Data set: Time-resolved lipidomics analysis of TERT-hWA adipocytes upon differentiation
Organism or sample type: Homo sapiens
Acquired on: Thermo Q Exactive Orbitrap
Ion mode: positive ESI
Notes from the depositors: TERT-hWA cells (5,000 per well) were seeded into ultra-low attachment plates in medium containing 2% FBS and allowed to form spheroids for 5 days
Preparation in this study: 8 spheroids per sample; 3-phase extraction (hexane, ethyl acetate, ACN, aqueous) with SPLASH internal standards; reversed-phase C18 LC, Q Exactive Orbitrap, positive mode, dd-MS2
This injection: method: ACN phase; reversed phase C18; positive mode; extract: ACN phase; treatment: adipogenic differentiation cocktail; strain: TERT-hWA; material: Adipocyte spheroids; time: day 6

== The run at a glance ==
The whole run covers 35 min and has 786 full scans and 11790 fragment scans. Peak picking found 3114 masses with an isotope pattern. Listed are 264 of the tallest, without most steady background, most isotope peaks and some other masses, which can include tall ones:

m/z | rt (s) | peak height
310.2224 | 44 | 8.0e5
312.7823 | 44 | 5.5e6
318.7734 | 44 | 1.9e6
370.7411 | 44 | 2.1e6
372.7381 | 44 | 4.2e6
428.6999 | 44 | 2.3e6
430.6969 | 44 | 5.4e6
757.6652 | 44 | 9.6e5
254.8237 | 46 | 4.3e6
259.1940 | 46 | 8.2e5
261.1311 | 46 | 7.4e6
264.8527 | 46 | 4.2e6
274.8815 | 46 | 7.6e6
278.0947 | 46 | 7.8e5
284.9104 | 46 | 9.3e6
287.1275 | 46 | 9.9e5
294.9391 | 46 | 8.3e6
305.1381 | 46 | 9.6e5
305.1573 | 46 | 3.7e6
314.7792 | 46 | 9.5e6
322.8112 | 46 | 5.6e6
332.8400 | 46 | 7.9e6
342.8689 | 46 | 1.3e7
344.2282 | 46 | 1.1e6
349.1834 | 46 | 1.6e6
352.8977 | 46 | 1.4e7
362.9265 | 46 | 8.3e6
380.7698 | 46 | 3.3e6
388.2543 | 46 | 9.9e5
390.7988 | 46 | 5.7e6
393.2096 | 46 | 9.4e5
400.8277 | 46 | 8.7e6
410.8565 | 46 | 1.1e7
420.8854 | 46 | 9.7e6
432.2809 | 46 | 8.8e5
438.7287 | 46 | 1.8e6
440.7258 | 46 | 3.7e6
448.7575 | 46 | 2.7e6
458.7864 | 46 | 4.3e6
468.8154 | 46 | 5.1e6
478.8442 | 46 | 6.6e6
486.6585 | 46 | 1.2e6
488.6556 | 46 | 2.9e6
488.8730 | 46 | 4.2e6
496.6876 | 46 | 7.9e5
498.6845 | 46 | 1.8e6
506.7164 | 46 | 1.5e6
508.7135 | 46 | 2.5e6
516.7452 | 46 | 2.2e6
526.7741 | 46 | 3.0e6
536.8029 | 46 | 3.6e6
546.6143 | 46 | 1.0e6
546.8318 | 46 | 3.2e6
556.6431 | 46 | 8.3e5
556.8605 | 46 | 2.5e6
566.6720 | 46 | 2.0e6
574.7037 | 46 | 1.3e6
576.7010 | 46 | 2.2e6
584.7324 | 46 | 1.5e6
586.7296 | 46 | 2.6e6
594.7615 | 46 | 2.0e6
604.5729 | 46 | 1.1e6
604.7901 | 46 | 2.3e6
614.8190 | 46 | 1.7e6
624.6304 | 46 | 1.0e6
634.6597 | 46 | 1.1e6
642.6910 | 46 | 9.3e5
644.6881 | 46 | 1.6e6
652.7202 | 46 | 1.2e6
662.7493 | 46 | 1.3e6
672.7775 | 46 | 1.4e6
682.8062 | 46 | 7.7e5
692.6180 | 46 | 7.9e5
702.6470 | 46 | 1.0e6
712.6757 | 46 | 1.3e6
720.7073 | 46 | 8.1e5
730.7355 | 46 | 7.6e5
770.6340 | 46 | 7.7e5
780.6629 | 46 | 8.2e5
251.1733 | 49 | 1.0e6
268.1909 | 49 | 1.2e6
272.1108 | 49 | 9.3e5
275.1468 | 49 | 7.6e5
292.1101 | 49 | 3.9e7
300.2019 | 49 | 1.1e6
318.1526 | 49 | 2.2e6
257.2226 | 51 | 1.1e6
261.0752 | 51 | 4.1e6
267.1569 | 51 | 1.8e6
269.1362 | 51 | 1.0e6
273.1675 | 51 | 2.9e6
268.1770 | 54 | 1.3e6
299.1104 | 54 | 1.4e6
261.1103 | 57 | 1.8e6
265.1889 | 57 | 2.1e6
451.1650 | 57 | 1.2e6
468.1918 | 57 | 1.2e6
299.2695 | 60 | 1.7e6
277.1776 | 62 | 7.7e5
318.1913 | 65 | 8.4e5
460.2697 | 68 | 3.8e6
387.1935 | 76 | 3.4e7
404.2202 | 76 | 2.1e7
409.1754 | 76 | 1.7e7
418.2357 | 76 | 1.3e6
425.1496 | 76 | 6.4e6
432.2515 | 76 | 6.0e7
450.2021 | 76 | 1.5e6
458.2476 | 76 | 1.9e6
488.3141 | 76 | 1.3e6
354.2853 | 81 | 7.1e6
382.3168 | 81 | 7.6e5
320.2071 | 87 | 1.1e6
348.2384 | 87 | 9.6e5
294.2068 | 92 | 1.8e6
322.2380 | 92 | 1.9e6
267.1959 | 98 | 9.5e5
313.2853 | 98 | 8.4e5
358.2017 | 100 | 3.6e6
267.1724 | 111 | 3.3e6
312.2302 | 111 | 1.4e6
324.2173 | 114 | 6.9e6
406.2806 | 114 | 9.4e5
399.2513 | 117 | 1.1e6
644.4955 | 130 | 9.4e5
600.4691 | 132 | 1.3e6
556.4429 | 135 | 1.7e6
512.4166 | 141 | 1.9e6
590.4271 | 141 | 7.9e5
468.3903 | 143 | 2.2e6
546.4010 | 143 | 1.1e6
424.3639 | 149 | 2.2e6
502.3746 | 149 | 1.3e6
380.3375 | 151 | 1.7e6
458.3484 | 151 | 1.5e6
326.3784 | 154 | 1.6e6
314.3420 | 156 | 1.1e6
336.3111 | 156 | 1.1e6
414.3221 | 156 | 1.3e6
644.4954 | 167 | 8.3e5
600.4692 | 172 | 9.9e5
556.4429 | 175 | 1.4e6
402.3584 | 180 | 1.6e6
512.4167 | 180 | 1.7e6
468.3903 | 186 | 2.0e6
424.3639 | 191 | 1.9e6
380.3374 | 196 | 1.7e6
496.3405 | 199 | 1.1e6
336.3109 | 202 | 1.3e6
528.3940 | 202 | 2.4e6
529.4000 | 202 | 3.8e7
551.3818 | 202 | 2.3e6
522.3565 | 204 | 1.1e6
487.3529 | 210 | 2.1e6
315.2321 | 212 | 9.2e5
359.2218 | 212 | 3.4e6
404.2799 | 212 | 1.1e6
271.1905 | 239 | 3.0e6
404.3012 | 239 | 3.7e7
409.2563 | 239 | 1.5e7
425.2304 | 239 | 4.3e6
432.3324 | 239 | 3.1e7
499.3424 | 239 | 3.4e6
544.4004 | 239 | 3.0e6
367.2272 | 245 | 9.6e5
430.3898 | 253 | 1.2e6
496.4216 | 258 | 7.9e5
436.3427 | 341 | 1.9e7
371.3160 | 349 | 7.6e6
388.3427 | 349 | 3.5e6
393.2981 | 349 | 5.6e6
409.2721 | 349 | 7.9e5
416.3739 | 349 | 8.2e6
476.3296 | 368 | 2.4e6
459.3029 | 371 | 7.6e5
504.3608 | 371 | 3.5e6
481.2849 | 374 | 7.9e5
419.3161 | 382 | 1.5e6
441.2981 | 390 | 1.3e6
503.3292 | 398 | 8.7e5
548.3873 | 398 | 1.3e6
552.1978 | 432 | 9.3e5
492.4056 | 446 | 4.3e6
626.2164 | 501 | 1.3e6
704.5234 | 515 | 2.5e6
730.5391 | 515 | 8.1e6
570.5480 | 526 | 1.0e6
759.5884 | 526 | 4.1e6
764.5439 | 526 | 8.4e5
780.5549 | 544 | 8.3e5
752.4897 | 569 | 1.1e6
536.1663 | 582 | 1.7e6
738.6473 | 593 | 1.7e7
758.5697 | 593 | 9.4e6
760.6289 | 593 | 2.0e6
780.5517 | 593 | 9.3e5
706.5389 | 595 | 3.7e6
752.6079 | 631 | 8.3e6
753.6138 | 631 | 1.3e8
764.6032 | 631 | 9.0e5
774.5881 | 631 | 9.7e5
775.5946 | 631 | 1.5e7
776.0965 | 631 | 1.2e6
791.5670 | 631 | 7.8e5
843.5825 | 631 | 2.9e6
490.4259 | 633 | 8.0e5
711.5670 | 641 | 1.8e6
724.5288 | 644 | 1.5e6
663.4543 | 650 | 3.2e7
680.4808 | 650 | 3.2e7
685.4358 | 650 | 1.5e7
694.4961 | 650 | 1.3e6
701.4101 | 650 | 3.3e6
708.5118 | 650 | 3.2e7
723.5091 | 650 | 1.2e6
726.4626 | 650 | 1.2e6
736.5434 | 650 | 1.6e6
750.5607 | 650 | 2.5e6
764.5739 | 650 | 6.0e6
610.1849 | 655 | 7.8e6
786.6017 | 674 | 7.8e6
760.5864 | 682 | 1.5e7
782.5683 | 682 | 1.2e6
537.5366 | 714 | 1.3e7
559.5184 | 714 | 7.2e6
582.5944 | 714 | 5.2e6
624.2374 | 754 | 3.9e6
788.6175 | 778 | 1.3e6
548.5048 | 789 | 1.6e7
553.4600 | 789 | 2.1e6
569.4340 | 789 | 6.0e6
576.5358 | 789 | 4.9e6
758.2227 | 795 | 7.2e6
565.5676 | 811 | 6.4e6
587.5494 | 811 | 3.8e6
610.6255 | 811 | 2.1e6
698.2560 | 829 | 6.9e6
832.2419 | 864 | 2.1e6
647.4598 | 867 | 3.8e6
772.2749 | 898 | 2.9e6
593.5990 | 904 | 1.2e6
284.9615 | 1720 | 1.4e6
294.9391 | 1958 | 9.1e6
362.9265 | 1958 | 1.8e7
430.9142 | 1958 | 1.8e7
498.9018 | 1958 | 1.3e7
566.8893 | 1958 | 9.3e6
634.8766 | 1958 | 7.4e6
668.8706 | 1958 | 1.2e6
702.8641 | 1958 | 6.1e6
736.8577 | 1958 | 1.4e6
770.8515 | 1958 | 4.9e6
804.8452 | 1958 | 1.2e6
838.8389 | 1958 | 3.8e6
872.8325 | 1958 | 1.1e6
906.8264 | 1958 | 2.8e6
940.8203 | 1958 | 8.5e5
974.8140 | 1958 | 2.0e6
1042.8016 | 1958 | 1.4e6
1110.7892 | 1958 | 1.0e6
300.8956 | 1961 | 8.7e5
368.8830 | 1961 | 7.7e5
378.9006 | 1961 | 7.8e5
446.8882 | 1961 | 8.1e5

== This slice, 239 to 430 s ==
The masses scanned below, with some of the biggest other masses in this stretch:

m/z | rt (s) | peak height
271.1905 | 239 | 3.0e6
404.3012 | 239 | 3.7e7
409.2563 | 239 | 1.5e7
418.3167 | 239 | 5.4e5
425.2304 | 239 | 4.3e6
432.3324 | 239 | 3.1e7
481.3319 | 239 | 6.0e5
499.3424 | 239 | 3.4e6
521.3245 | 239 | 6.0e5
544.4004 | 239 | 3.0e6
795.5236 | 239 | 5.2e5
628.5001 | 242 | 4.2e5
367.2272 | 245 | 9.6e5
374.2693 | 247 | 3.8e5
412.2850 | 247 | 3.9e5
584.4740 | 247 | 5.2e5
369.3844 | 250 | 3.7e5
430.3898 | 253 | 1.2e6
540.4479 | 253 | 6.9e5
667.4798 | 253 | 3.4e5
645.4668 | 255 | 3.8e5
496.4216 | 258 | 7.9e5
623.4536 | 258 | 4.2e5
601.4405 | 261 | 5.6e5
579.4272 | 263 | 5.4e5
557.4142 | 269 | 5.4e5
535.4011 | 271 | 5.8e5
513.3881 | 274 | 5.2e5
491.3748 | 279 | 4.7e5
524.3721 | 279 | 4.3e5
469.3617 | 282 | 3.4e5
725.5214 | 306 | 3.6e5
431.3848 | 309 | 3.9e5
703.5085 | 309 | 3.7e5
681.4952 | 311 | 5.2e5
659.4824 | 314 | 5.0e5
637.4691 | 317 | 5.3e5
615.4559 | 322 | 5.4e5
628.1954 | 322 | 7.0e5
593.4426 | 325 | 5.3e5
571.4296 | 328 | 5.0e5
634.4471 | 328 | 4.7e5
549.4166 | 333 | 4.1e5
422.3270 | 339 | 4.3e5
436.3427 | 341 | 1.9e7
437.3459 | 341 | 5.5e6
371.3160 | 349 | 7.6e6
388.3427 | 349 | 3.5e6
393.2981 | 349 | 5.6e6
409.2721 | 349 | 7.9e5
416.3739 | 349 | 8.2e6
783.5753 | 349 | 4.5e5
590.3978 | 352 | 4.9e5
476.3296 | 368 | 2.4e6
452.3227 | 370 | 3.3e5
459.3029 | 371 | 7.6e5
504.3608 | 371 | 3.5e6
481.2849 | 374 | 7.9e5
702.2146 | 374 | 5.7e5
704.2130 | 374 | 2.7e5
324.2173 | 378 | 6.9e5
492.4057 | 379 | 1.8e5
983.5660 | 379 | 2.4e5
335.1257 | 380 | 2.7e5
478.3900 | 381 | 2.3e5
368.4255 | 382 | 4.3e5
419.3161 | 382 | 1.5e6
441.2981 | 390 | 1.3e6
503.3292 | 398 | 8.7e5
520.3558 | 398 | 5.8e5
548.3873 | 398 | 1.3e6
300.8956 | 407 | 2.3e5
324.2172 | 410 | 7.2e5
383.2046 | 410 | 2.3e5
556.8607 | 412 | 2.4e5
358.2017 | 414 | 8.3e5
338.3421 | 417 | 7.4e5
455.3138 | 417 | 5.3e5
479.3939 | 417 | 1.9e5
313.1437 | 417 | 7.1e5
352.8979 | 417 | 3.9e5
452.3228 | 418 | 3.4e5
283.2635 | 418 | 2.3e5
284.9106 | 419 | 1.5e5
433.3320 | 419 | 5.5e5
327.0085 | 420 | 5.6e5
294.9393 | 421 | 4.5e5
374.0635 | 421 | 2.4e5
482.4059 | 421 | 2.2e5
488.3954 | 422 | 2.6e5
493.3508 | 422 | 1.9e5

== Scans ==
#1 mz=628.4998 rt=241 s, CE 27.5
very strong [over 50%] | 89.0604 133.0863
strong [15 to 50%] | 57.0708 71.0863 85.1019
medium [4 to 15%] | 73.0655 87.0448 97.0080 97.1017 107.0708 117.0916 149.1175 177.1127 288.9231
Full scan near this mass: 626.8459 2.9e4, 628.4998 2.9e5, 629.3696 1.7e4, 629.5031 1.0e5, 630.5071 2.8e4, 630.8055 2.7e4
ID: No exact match. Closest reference: Polidocanol, CCCCCCCCCCCCOCCOCCOCCOCCOCCOCCOCCOCCOCCO ([M+NH4]+ 600.4681), shifted by +28.0313 (+C2H4). Formula C32H66O10, [M+NH4]+. Suggests C2H4 more (chain two carbons longer, or two methyls). The formula is firmer than the structure.
Assigned peaks:
  177.1127 C8H17O4+
  133.0863 C6H13O3+
  117.0916 C6H13O2+
  107.0708 C4H11O3+
  97.1017 C7H13+
  89.0604 C4H9O2+
  87.0448 C4H7O2+
  85.1019 C6H13+
  73.0655 C4H9O+
  71.0863 C5H11+
  57.0708 C4H9+

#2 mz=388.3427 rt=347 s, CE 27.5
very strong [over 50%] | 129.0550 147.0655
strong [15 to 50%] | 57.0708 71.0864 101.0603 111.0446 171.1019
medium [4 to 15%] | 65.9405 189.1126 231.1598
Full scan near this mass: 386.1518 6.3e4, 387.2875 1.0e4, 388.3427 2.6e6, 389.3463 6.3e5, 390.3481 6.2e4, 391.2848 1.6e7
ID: Likely Di(2-ethylhexyl) adipate, CCCCC(CC)COC(=O)CCCCC(=O)OCC(CC)CCCC (C22H42O4, [M+NH4]+). Class: Fatty Acyls.
Ranked candidates for C22H42O4 [M+NH4]+:
  Di(2-ethylhexyl) adipate, CCCCC(CC)COC(=O)CCCCC(=O)OCC(CC)CCCC (71%)
  dioctan-2-yl hexanedioate, CCCCCCC(C)OC(=O)CCCCC(=O)OC(C)CCCCCC (3%)
  something else (26%)
Assigned peaks:
  231.1598 C12H23O4+
  189.1126 C9H17O4+
  171.1019 C9H15O3+
  147.0655 C6H11O4+
  129.0550 C6H9O3+
  111.0446 C6H7O2+
  101.0603 C5H9O2+
  71.0864 C5H11+
  57.0708 C4H9+

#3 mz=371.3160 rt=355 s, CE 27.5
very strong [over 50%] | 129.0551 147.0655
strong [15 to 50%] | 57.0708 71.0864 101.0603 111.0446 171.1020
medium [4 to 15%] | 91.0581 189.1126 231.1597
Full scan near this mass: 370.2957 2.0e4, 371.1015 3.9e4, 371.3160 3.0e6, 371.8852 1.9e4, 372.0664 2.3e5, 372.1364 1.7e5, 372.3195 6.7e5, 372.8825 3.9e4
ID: Comes out with scan 2, and the two masses fit one molecule, C22H42O4, as [M+NH4]+ there and [M+H]+ here. [M+H]+ of Di(2-ethylhexyl) adipate (C22H42O4); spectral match. CCCCC(CC)COC(=O)CCCCC(=O)OCC(CC)CCCC. Class: Lipids and lipid-like molecules > Fatty Acyls.
Assigned peaks:
  147.0655 C6H11O4+
  129.0551 C6H9O3+
  111.0446 C6H7O2+
  101.0603 C5H9O2+
  71.0864 C5H11+
  57.0708 C4H9+

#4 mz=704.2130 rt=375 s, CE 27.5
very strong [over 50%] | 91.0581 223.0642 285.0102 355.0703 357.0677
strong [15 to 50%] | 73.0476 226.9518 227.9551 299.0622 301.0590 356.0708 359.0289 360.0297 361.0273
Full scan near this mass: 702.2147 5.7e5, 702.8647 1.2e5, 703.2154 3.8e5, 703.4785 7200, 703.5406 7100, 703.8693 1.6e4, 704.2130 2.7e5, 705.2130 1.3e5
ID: Unknown.

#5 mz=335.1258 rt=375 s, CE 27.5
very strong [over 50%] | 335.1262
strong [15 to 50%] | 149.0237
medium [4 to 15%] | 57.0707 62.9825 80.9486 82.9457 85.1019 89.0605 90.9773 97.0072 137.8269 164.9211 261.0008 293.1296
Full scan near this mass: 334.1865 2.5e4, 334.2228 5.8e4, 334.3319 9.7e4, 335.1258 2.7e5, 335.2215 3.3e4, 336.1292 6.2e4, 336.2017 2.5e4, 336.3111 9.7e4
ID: Composition C19H20NaO4+; not identified further. This ion alone may not settle the call.

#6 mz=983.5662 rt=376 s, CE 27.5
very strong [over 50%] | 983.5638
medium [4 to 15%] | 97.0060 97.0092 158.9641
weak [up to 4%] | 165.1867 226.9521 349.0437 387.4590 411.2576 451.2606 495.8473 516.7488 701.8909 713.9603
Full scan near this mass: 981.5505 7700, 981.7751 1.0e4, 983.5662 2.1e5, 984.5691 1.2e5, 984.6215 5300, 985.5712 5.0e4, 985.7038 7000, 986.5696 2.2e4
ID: Best ion formula, uncertain: C57H84KO11+. This ion alone may not settle the call.

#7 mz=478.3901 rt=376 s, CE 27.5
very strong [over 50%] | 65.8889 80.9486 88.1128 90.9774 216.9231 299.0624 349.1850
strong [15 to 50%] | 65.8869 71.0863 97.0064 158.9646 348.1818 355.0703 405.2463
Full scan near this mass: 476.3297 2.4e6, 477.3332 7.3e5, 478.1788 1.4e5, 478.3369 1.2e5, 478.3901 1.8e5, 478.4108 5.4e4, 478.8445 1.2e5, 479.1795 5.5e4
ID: Best ion formula, uncertain: C29H52NO4+. This scan alone may not settle the call. Some main peaks are unassigned, so the spectrum may be mixed. The spectrum may be mixed.

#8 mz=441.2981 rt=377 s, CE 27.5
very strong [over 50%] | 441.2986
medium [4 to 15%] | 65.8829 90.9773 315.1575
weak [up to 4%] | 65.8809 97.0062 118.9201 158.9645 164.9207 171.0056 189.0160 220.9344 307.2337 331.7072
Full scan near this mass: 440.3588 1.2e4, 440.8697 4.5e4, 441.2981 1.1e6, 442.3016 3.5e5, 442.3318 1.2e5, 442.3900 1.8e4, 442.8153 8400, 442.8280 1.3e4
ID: Best ion formula, uncertain: C26H42NaO4+. This scan alone may not settle the call.

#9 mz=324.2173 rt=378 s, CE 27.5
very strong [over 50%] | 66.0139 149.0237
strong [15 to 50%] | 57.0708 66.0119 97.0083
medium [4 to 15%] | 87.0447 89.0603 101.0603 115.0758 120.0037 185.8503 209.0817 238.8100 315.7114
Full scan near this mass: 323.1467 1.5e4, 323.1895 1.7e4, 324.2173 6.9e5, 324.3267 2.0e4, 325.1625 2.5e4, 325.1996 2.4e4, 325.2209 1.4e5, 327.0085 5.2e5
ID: Likely formula C18H26O4 ([M+NH4]+, ion C18H30NO4+). Class: Benzene and substituted derivatives.
Assigned peaks:
  209.0817 C11H13O4+
  149.0237 C8H5O3+
  115.0758 C6H11O2+
  101.0603 C5H9O2+
  87.0447 C4H7O2+
  57.0708 C4H9+

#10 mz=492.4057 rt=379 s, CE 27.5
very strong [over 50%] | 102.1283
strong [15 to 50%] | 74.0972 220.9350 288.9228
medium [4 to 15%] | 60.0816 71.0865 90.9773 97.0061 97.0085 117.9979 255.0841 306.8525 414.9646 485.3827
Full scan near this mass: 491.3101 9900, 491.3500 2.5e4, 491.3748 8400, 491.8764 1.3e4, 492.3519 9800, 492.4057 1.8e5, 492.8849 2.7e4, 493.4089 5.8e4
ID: Best ion formula, uncertain: C30H54NO4+.
Assigned peaks:
  102.1283 C6H16N+
  74.0972 C4H12N+
  71.0865 C5H11+
  60.0816 C3H10N+

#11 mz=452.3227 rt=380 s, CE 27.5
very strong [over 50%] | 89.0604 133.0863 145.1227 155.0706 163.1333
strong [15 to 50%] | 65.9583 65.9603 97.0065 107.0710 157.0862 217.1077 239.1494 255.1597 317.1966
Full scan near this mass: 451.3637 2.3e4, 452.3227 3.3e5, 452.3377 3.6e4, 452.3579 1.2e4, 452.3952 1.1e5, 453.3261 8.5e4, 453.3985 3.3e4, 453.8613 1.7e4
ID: Likely Bis[2-(2-butoxyethoxy)ethyl] hexandioate, CCCCOCCOCCOC(=O)CCCCC(=O)OCCOCCOCCCC (C22H42O8, [M+NH4]+).
Ranked candidates for C22H42O8 [M+NH4]+:
  Bis[2-(2-butoxyethoxy)ethyl] hexandioate, CCCCOCCOCCOC(=O)CCCCC(=O)OCCOCCOCCCC (71%)
  something else (29%)
Assigned peaks:
  239.1494 C10H23O6+
  217.1077 C10H17O5+
  163.1333 C8H19O3+
  157.0862 C8H13O3+
  155.0706 C8H11O3+
  145.1227 C8H17O2+
  133.0863 C6H13O3+
  107.0710 C4H11O3+
  89.0604 C4H9O2+

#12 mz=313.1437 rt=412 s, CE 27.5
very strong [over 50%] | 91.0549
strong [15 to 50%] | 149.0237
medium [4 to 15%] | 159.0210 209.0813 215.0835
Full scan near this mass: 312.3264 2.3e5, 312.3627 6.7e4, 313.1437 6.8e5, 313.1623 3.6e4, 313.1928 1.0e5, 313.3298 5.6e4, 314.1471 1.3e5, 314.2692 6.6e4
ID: Likely Benzyl butyl phthalate, CCCCOC(=O)c1ccccc1C(=O)OCc1ccccc1 or a close isomer (C19H20O4, [M+H]+). Class: Benzene and substituted derivatives.
Assigned peaks:
  209.0813 C11H13O4+
  149.0237 C8H5O3+
  91.0549 C7H7+

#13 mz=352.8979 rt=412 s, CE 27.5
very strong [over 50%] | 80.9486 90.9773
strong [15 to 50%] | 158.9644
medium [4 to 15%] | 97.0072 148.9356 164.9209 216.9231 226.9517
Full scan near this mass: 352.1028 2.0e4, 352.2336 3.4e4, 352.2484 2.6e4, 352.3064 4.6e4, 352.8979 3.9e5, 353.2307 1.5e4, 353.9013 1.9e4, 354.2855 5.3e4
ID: Reads as inorganic or metal-containing ion.

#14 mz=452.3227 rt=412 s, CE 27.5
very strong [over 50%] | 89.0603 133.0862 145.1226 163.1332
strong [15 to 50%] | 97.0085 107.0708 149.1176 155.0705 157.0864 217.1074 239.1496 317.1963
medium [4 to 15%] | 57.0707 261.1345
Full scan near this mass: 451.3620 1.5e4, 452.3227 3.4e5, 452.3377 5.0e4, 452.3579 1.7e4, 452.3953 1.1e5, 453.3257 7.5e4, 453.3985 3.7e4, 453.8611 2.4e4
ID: Likely Bis[2-(2-butoxyethoxy)ethyl] hexandioate, CCCCOCCOCCOC(=O)CCCCC(=O)OCCOCCOCCCC (C22H42O8, [M+NH4]+).
Ranked candidates for C22H42O8 [M+NH4]+:
  Bis[2-(2-butoxyethoxy)ethyl] hexandioate, CCCCOCCOCCOC(=O)CCCCC(=O)OCCOCCOCCCC (71%)
  something else (29%)
Assigned peaks:
  239.1496 C10H23O6+
  217.1074 C10H17O5+
  163.1332 C8H19O3+
  157.0864 C8H13O3+
  155.0705 C8H11O3+
  149.1176 C7H17O3+
  145.1226 C8H17O2+
  133.0862 C6H13O3+
  107.0708 C4H11O3+
  89.0603 C4H9O2+
  57.0707 C4H9+

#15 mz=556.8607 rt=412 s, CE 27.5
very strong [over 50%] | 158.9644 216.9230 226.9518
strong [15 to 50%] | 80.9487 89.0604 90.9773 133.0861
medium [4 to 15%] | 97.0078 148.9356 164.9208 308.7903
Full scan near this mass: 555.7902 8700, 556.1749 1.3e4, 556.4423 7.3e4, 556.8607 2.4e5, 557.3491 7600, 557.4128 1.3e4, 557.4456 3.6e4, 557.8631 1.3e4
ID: Reads as inorganic or metal-containing ion.

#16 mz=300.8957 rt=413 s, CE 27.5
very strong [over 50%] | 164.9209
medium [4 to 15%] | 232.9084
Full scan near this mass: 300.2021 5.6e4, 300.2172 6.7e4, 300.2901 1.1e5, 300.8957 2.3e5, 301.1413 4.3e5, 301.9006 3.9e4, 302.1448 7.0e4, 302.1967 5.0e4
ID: Reads as inorganic or metal-containing ion. The spectrum may be mixed.

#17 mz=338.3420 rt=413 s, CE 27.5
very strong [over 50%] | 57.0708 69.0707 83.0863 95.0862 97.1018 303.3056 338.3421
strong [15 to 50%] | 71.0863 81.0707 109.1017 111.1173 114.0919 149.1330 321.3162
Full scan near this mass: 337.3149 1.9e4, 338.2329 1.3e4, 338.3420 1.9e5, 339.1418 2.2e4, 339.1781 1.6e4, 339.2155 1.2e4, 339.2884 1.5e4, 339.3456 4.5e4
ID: Tentatively the lipid FA 22:1 amide (C22H43NO, [M+H]+).
Assigned peaks:
  338.3421 C22H44NO+ precursor
  321.3162 C22H41O+ loss of NH3
  303.3056 C22H39+ loss of H2O + NH3
  149.1330 C11H17+
  114.0919 C6H12NO+
  111.1173 C8H15+
  109.1017 C8H13+
  97.1018 C7H13+
  95.0862 C7H11+
  83.0863 C6H11+
  81.0707 C6H9+
  71.0863 C5H11+
  69.0707 C5H9+
  57.0708 C4H9+

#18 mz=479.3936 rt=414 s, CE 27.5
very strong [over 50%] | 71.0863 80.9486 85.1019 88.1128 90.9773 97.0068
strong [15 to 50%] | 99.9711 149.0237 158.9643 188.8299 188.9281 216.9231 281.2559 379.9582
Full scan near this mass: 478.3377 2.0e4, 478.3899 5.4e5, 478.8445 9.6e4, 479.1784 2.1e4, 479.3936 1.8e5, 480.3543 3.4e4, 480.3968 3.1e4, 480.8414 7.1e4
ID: Best ion formula, uncertain: C29H52NO4+. The selected precursor is its M+1 isotope peak.

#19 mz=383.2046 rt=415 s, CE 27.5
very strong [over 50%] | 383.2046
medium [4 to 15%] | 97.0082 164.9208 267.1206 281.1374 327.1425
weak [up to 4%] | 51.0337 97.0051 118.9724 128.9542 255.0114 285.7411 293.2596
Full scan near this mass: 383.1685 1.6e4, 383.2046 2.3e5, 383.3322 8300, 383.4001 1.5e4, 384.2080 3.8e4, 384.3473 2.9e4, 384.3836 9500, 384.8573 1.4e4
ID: Composition C18H32NaO7+; not identified further. This scan alone may not settle the call.

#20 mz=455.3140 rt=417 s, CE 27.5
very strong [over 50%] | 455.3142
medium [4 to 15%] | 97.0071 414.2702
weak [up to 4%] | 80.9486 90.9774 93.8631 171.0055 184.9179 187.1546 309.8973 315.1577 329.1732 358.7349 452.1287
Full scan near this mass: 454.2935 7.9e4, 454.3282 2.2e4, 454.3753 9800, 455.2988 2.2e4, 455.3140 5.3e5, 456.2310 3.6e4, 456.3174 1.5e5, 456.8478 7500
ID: Composition C27H44NaO4+; not identified further. This scan alone may not settle the call.

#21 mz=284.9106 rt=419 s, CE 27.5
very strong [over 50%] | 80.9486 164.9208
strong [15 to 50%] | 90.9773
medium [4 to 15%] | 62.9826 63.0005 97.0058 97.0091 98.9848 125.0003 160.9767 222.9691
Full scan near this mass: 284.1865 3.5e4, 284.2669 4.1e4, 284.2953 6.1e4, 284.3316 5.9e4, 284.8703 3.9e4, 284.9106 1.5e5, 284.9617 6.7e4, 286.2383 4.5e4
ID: Reads as inorganic or metal-containing ion. The spectrum may be mixed.

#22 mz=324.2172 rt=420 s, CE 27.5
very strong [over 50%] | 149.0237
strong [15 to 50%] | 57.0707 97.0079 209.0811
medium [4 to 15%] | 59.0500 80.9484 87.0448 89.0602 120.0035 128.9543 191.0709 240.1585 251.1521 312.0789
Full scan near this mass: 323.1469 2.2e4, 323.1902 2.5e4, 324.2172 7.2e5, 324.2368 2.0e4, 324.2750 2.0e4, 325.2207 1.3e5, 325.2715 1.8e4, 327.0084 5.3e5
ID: Likely formula C18H26O4 ([M+NH4]+, ion C18H30NO4+). Class: Benzene and substituted derivatives. This scan alone may not settle the call.
Assigned peaks:
  209.0811 C11H13O4+
  149.0237 C8H5O3+
  87.0448 C4H7O2+
  59.0500 C3H7O+
  57.0707 C4H9+

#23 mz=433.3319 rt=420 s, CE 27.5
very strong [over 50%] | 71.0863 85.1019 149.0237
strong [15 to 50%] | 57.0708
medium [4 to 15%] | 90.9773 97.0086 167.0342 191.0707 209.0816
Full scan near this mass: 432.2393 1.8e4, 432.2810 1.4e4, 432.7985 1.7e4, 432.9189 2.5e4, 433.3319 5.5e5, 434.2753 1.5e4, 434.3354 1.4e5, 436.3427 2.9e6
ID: Likely formula C27H44O4 ([M+H]+, ion C27H45O4+). Class: Benzene and substituted derivatives.
Ranked candidates for C27H44O4 [M+H]+:
  CC(C)CCCCCCCOC(=O)c1ccccc1C(=O)OCCCCCCC(C)C (14%)
  2-O-decyl 1-O-nonyl benzene-1,2-dicarboxylate, CCCCCCCCCCOC(=O)c1ccccc1C(=O)OCCCCCCCCC (9%)
  something else (77%)
Assigned peaks:
  209.0816 C11H13O4+
  191.0707 C11H11O3+
  167.0342 C8H7O4+
  149.0237 C8H5O3+
  85.1019 C6H13+
  71.0863 C5H11+
  57.0708 C4H9+

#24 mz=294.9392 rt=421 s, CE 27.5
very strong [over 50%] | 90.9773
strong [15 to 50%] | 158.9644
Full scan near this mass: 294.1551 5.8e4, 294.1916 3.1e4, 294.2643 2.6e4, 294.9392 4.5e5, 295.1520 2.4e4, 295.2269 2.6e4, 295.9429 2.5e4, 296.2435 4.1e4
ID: Reads as salt cluster ion.

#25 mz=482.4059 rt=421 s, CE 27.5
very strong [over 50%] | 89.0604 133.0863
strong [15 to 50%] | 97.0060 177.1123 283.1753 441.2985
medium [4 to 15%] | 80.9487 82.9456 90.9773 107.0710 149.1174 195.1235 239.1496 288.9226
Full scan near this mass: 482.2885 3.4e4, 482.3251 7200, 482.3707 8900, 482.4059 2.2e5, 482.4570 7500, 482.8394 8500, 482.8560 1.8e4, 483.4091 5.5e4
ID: Likely formula C25H52O7 ([M+NH4]+, ion C25H56NO7+). Class: Organooxygen compounds.
Ranked candidates for C25H52O7 [M+NH4]+:
  CCCCCCCCCCCCCOCCOCCOCCOCCOCCOCCO (27%)
  CCCCCCCCCCCC(C)OCCOCCOCCOCCOCCOCCO (in silico) (8%)
  something else (65%)
Assigned peaks:
  283.1753 C12H27O7+
  239.1496 C10H23O6+
  195.1235 C8H19O5+
  149.1174 C7H17O3+
  107.0710 C4H11O3+

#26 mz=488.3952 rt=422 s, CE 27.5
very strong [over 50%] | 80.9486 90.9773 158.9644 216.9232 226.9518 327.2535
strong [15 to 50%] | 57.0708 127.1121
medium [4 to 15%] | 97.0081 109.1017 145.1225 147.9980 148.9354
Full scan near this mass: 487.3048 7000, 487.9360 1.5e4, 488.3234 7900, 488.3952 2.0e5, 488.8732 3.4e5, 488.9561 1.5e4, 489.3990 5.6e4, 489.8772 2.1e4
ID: Best ion formula, uncertain: C27H54NO6+. The spectrum may be mixed.

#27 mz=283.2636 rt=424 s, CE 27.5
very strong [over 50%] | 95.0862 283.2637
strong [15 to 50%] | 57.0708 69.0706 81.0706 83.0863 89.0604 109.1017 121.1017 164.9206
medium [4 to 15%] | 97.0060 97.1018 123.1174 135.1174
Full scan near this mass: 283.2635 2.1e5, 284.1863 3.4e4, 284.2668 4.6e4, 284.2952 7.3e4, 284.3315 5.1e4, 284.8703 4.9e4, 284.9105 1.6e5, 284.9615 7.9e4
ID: Likely formula C18H34O2 ([M+H]+, ion C18H35O2+).
Assigned peaks:
  283.2637 C18H35O2+ precursor
  135.1174 C10H15+
  123.1174 C9H15+
  121.1017 C9H13+
  109.1017 C8H13+
  97.1018 C7H13+
  95.0862 C7H11+
  83.0863 C6H11+
  81.0706 C6H9+
  69.0706 C5H9+
  57.0708 C4H9+

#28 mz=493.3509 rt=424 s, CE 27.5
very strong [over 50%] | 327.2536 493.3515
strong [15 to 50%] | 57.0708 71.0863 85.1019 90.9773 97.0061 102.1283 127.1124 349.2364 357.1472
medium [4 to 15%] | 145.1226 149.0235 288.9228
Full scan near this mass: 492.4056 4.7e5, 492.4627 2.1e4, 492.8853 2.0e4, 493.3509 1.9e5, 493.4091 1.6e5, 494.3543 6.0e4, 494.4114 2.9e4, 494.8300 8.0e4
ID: Likely formula C27H50O6 ([M+Na]+, ion C27H50NaO6+). Class: Glycerolipids. The spectrum may be mixed.
Assigned peaks:
  493.3515 C27H50NaO6+ precursor
  349.2364 C19H34NaO4+
  327.2536 C19H35O4+
  149.0235 C8H5O3+
  145.1226 C8H17O2+
  127.1124 C8H15O+
  85.1019 C6H13+
  71.0863 C5H11+
  57.0708 C4H9+

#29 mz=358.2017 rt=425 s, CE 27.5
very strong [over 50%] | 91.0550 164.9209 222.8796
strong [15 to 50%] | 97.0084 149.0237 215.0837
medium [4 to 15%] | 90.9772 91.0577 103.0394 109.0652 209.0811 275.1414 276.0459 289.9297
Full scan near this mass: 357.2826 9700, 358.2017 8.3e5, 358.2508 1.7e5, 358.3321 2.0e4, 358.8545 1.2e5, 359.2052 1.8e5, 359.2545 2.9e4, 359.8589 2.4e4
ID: Best ion formula, uncertain: C21H28NO4+. This spectrum alone may not be enough to confirm it. Some main peaks are unassigned, so the spectrum may be mixed.

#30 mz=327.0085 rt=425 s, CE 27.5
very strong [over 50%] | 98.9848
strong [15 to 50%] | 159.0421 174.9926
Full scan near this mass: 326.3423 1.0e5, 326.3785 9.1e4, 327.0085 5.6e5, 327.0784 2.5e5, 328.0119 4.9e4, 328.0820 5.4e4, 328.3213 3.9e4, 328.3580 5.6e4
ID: Best ion formula, uncertain: C9H19Cl3O4P+.

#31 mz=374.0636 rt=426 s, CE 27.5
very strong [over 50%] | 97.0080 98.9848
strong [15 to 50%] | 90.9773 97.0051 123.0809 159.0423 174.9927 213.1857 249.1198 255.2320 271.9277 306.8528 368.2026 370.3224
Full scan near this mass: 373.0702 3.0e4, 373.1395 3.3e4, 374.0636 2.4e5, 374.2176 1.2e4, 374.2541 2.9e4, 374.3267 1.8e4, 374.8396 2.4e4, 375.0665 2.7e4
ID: Reads as inorganic or metal-containing ion. This scan alone may not settle the call.

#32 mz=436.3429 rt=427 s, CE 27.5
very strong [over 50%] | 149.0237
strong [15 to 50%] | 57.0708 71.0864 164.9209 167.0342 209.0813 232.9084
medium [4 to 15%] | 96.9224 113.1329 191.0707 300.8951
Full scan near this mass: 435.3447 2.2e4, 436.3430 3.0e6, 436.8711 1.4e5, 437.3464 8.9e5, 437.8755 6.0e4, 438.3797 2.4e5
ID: Tentatively Diisononyl phthalate, CC(C)CCCCCCOC(=O)c1ccccc1C(=O)OCCCCCCC(C)C or a related isomer (C26H42O4, [M+NH4]+). Class: Benzene and substituted derivatives.
Ranked candidates for C26H42O4 [M+NH4]+:
  Diisononyl phthalate, CC(C)CCCCCCOC(=O)c1ccccc1C(=O)OCCCCCCC(C)C (27%)
  3-O-pentadecyl 1-O-propyl benzene-1,3-dicarboxylate, CCCCCCCCCCCCCCCOC(=O)c1cccc(C(=O)OCCC)c1 (3%)
  Dinonyl phthalate, CCCCCCCCCOC(=O)c1ccccc1C(=O)OCCCCCCCCC (3%)
  Octyl decyl phthalate, CCCCCCCCCCOC(=O)c1ccccc1C(=O)OCCCCCCCC (3%)
  something else (64%)
Assigned peaks:
  209.0813 C11H13O4+
  191.0707 C11H11O3+
  167.0342 C8H7O4+
  149.0237 C8H5O3+
  113.1329 C8H17+
  71.0864 C5H11+
  57.0708 C4H9+

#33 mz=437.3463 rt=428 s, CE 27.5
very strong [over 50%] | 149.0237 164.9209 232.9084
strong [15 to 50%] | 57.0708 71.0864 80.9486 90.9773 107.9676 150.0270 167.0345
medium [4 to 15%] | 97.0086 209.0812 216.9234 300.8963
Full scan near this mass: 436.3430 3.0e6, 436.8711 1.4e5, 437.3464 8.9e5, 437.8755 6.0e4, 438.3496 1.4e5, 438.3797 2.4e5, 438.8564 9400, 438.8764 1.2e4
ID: Composition C26H46NO4+; not identified further. The selected precursor is its M+1 isotope peak.

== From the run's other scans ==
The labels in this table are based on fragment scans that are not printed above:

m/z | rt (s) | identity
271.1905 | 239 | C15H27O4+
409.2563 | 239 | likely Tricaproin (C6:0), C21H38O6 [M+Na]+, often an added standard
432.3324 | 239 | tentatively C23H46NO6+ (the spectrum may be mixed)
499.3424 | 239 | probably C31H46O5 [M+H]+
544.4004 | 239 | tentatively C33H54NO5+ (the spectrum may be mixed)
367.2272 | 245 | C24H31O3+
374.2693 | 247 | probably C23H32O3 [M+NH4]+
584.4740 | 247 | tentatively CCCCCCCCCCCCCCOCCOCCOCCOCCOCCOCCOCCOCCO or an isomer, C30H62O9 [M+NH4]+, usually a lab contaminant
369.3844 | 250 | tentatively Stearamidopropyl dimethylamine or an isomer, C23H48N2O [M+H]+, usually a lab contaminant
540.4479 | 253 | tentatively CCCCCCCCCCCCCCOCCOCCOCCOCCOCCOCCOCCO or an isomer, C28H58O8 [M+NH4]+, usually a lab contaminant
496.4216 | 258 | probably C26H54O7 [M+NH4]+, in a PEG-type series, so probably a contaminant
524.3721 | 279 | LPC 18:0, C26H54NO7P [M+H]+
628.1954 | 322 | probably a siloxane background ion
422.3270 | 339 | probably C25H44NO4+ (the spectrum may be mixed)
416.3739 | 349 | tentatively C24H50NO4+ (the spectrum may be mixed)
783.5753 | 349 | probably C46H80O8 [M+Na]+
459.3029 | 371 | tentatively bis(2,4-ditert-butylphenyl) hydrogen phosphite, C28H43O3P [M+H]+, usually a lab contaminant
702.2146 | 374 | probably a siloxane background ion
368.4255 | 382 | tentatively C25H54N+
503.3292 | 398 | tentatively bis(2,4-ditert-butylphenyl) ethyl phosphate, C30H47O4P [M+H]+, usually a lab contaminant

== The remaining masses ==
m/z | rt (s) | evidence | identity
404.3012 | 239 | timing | probably [M+NH4]+ of the molecule that gives 409.2563 (likely Tricaproin (C6:0)), often an added standard
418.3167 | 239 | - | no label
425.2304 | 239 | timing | probably [M+K]+ of the molecule that gives 409.2563 (likely Tricaproin (C6:0)), often an added standard
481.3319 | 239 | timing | probably [M+H-H2O]+ of the molecule that gives 499.3424 (C31H46O5)
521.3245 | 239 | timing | probably [M+Na]+ of the molecule that gives 499.3424 (C31H46O5)
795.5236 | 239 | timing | probably [2M+Na]+ of the molecule that gives 409.2563 (likely Tricaproin (C6:0)), often an added standard
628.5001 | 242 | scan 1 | probably C32H66O10 [M+NH4]+, in a PEG-type series, so probably a contaminant
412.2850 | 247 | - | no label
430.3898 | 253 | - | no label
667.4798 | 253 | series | probably an ethoxylated polymer, one of a series 44.026 Da apart in neutral mass
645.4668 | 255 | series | probably an ethoxylated polymer, one of a series 44.026 Da apart in neutral mass
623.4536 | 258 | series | probably an ethoxylated polymer, one of a series 44.026 Da apart in neutral mass
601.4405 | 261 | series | probably an ethoxylated polymer, one of a series 44.026 Da apart in neutral mass
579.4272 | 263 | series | probably an ethoxylated polymer, one of a series 44.026 Da apart in neutral mass
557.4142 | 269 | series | probably an ethoxylated polymer, one of a series 44.026 Da apart in neutral mass
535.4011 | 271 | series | probably an ethoxylated polymer, one of a series 44.026 Da apart in neutral mass
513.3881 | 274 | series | probably an ethoxylated polymer, one of a series 44.026 Da apart in neutral mass
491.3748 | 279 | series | probably an ethoxylated polymer, one of a series 44.026 Da apart in neutral mass
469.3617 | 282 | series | probably an ethoxylated polymer, one of a series 44.026 Da apart in neutral mass
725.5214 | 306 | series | probably an ethoxylated polymer, one of a series 44.026 Da apart in neutral mass
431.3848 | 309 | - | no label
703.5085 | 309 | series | probably an ethoxylated polymer, one of a series 44.026 Da apart in neutral mass
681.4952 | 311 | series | probably an ethoxylated polymer, one of a series 44.026 Da apart in neutral mass
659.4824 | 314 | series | probably an ethoxylated polymer, one of a series 44.026 Da apart in neutral mass
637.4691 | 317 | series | probably an ethoxylated polymer, one of a series 44.026 Da apart in neutral mass
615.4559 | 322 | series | probably an ethoxylated polymer, one of a series 44.026 Da apart in neutral mass
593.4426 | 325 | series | probably an ethoxylated polymer, one of a series 44.026 Da apart in neutral mass
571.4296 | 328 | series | probably an ethoxylated polymer, one of a series 44.026 Da apart in neutral mass
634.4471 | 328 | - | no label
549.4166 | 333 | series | probably an ethoxylated polymer, one of a series 44.026 Da apart in neutral mass
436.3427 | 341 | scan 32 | tentatively Diisononyl phthalate or an isomer, C26H42O4 [M+NH4]+, usually a lab contaminant
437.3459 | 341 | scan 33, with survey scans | probably an isotope peak of 436.3427
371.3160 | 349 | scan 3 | putatively Di(2-ethylhexyl) adipate, C22H42O4 [M+H]+, usually a lab contaminant
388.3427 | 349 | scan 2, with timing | probably [M+NH4]+ of the molecule that gives 371.3160 (putatively Di(2-ethylhexyl) adipate), usually a lab contaminant
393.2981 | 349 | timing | probably [M+Na]+ of the molecule that gives 371.3160 (putatively Di(2-ethylhexyl) adipate), usually a lab contaminant
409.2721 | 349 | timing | probably [M+K]+ of the molecule that gives 371.3160 (putatively Di(2-ethylhexyl) adipate), usually a lab contaminant
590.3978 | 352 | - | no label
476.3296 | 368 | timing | probably [M+NH4]+ of the molecule that gives 459.3029 (C28H43O3P), usually a lab contaminant
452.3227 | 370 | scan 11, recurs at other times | likely Bis[2-(2-butoxyethoxy)ethyl] hexandioate, C22H42O8 [M+NH4]+, usually a lab contaminant (perhaps background, or a peak's tail)
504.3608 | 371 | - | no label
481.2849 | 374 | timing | probably [M+Na]+ of the molecule that gives 459.3029 (C28H43O3P), usually a lab contaminant
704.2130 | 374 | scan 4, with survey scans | probably an isotope peak of 702.2146
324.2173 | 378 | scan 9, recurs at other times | probably C18H26O4 [M+NH4]+ (perhaps background, or a peak's tail)
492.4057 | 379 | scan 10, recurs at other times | tentatively C30H54NO4+ (perhaps background, or a peak's tail)
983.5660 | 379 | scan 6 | tentatively C57H84KO11+
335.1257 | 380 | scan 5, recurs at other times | probably C19H20NaO4+ (perhaps background, or a peak's tail)
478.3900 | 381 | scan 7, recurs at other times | tentatively C29H52NO4+ (the spectrum may be mixed) (perhaps background, or a peak's tail)
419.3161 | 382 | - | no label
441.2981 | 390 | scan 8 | tentatively C26H42NaO4+
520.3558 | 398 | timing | probably [M+NH4]+ of the molecule that gives 503.3292 (tentatively bis(2,4-ditert-butylphenyl) ethyl phosphate), usually a lab contaminant
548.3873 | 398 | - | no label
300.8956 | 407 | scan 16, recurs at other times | probably an inorganic or metal-containing ion (perhaps background, or a peak's tail)
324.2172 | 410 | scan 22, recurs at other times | probably C18H26O4 [M+NH4]+ (perhaps background, or a peak's tail)
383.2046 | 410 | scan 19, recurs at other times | probably C18H32NaO7+ (perhaps background, or a peak's tail)
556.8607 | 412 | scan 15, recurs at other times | probably an inorganic or metal-containing ion (perhaps background, or a peak's tail)
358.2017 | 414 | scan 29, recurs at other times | tentatively C21H28NO4+ (the spectrum may be mixed) (perhaps background, or a peak's tail)
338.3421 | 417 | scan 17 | tentatively FA 22:1 amide, C22H43NO [M+H]+, usually a lab contaminant
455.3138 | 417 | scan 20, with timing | probably [M+Na]+ of the molecule that gives 433.3320 (C27H44O4)
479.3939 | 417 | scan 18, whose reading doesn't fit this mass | no label
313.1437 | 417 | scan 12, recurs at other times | likely Benzyl butyl phthalate or an isomer, C19H20O4 [M+H]+, usually a lab contaminant (perhaps background, or a peak's tail)
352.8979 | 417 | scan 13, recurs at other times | probably an inorganic or metal-containing ion (perhaps background, or a peak's tail)
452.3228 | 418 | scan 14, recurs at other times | likely Bis[2-(2-butoxyethoxy)ethyl] hexandioate, C22H42O8 [M+NH4]+, usually a lab contaminant (perhaps background, or a peak's tail)
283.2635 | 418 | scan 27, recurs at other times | probably C18H34O2 [M+H]+ (perhaps background, or a peak's tail)
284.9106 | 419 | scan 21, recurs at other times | probably an inorganic or metal-containing ion (perhaps background, or a peak's tail)
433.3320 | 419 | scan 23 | probably C27H44O4 [M+H]+
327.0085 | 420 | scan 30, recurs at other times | tentatively C9H19Cl3O4P+ (perhaps background, or a peak's tail)
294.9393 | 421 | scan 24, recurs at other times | probably a salt cluster ion (perhaps background, or a peak's tail)
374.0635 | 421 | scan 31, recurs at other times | probably an inorganic or metal-containing ion (perhaps background, or a peak's tail)
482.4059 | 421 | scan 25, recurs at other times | probably C25H52O7 [M+NH4]+ (perhaps background, or a peak's tail)
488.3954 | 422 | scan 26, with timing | probably [M+NH4]+ of the molecule that gives 493.3508 (C27H50O6)
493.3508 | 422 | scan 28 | probably C27H50O6 [M+Na]+ (the spectrum may be mixed)

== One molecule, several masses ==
- At 239 s, 4 masses probably come from one molecule, likely Tricaproin (C6:0) (C21H38O6), often an added standard: 409.2563 [M+Na]+, 404.3012 [M+NH4]+, 425.2304 [M+K]+ and 795.5236 [2M+Na]+.
- At 239 s, 3 masses probably come from one molecule, C31H46O5: 499.3424 [M+H]+, 521.3245 [M+Na]+ and 481.3319 [M+H-H2O]+.
- At 349 s, 4 masses probably come from one molecule, putatively Di(2-ethylhexyl) adipate (C22H42O4), usually a lab contaminant: 371.3160 [M+H]+, 393.2981 [M+Na]+, 388.3427 [M+NH4]+ and 409.2721 [M+K]+.
- At 371 s, 3 masses probably come from one molecule, tentatively bis(2,4-ditert-butylphenyl) hydrogen phosphite (C28H43O3P), usually a lab contaminant: 459.3029 [M+H]+, 481.2849 [M+Na]+ and 476.3296 [M+NH4]+.
- At 398 s, 2 masses probably come from one molecule, tentatively bis(2,4-ditert-butylphenyl) ethyl phosphate (C30H47O4P), usually a lab contaminant: 503.3292 [M+H]+ and 520.3558 [M+NH4]+.
- At 419 s, 2 masses probably come from one molecule, C27H44O4: 433.3320 [M+H]+ and 455.3138 [M+Na]+.
- At 422 s, 2 masses probably come from one molecule, C27H50O6: 493.3508 [M+Na]+ and 488.3954 [M+NH4]+.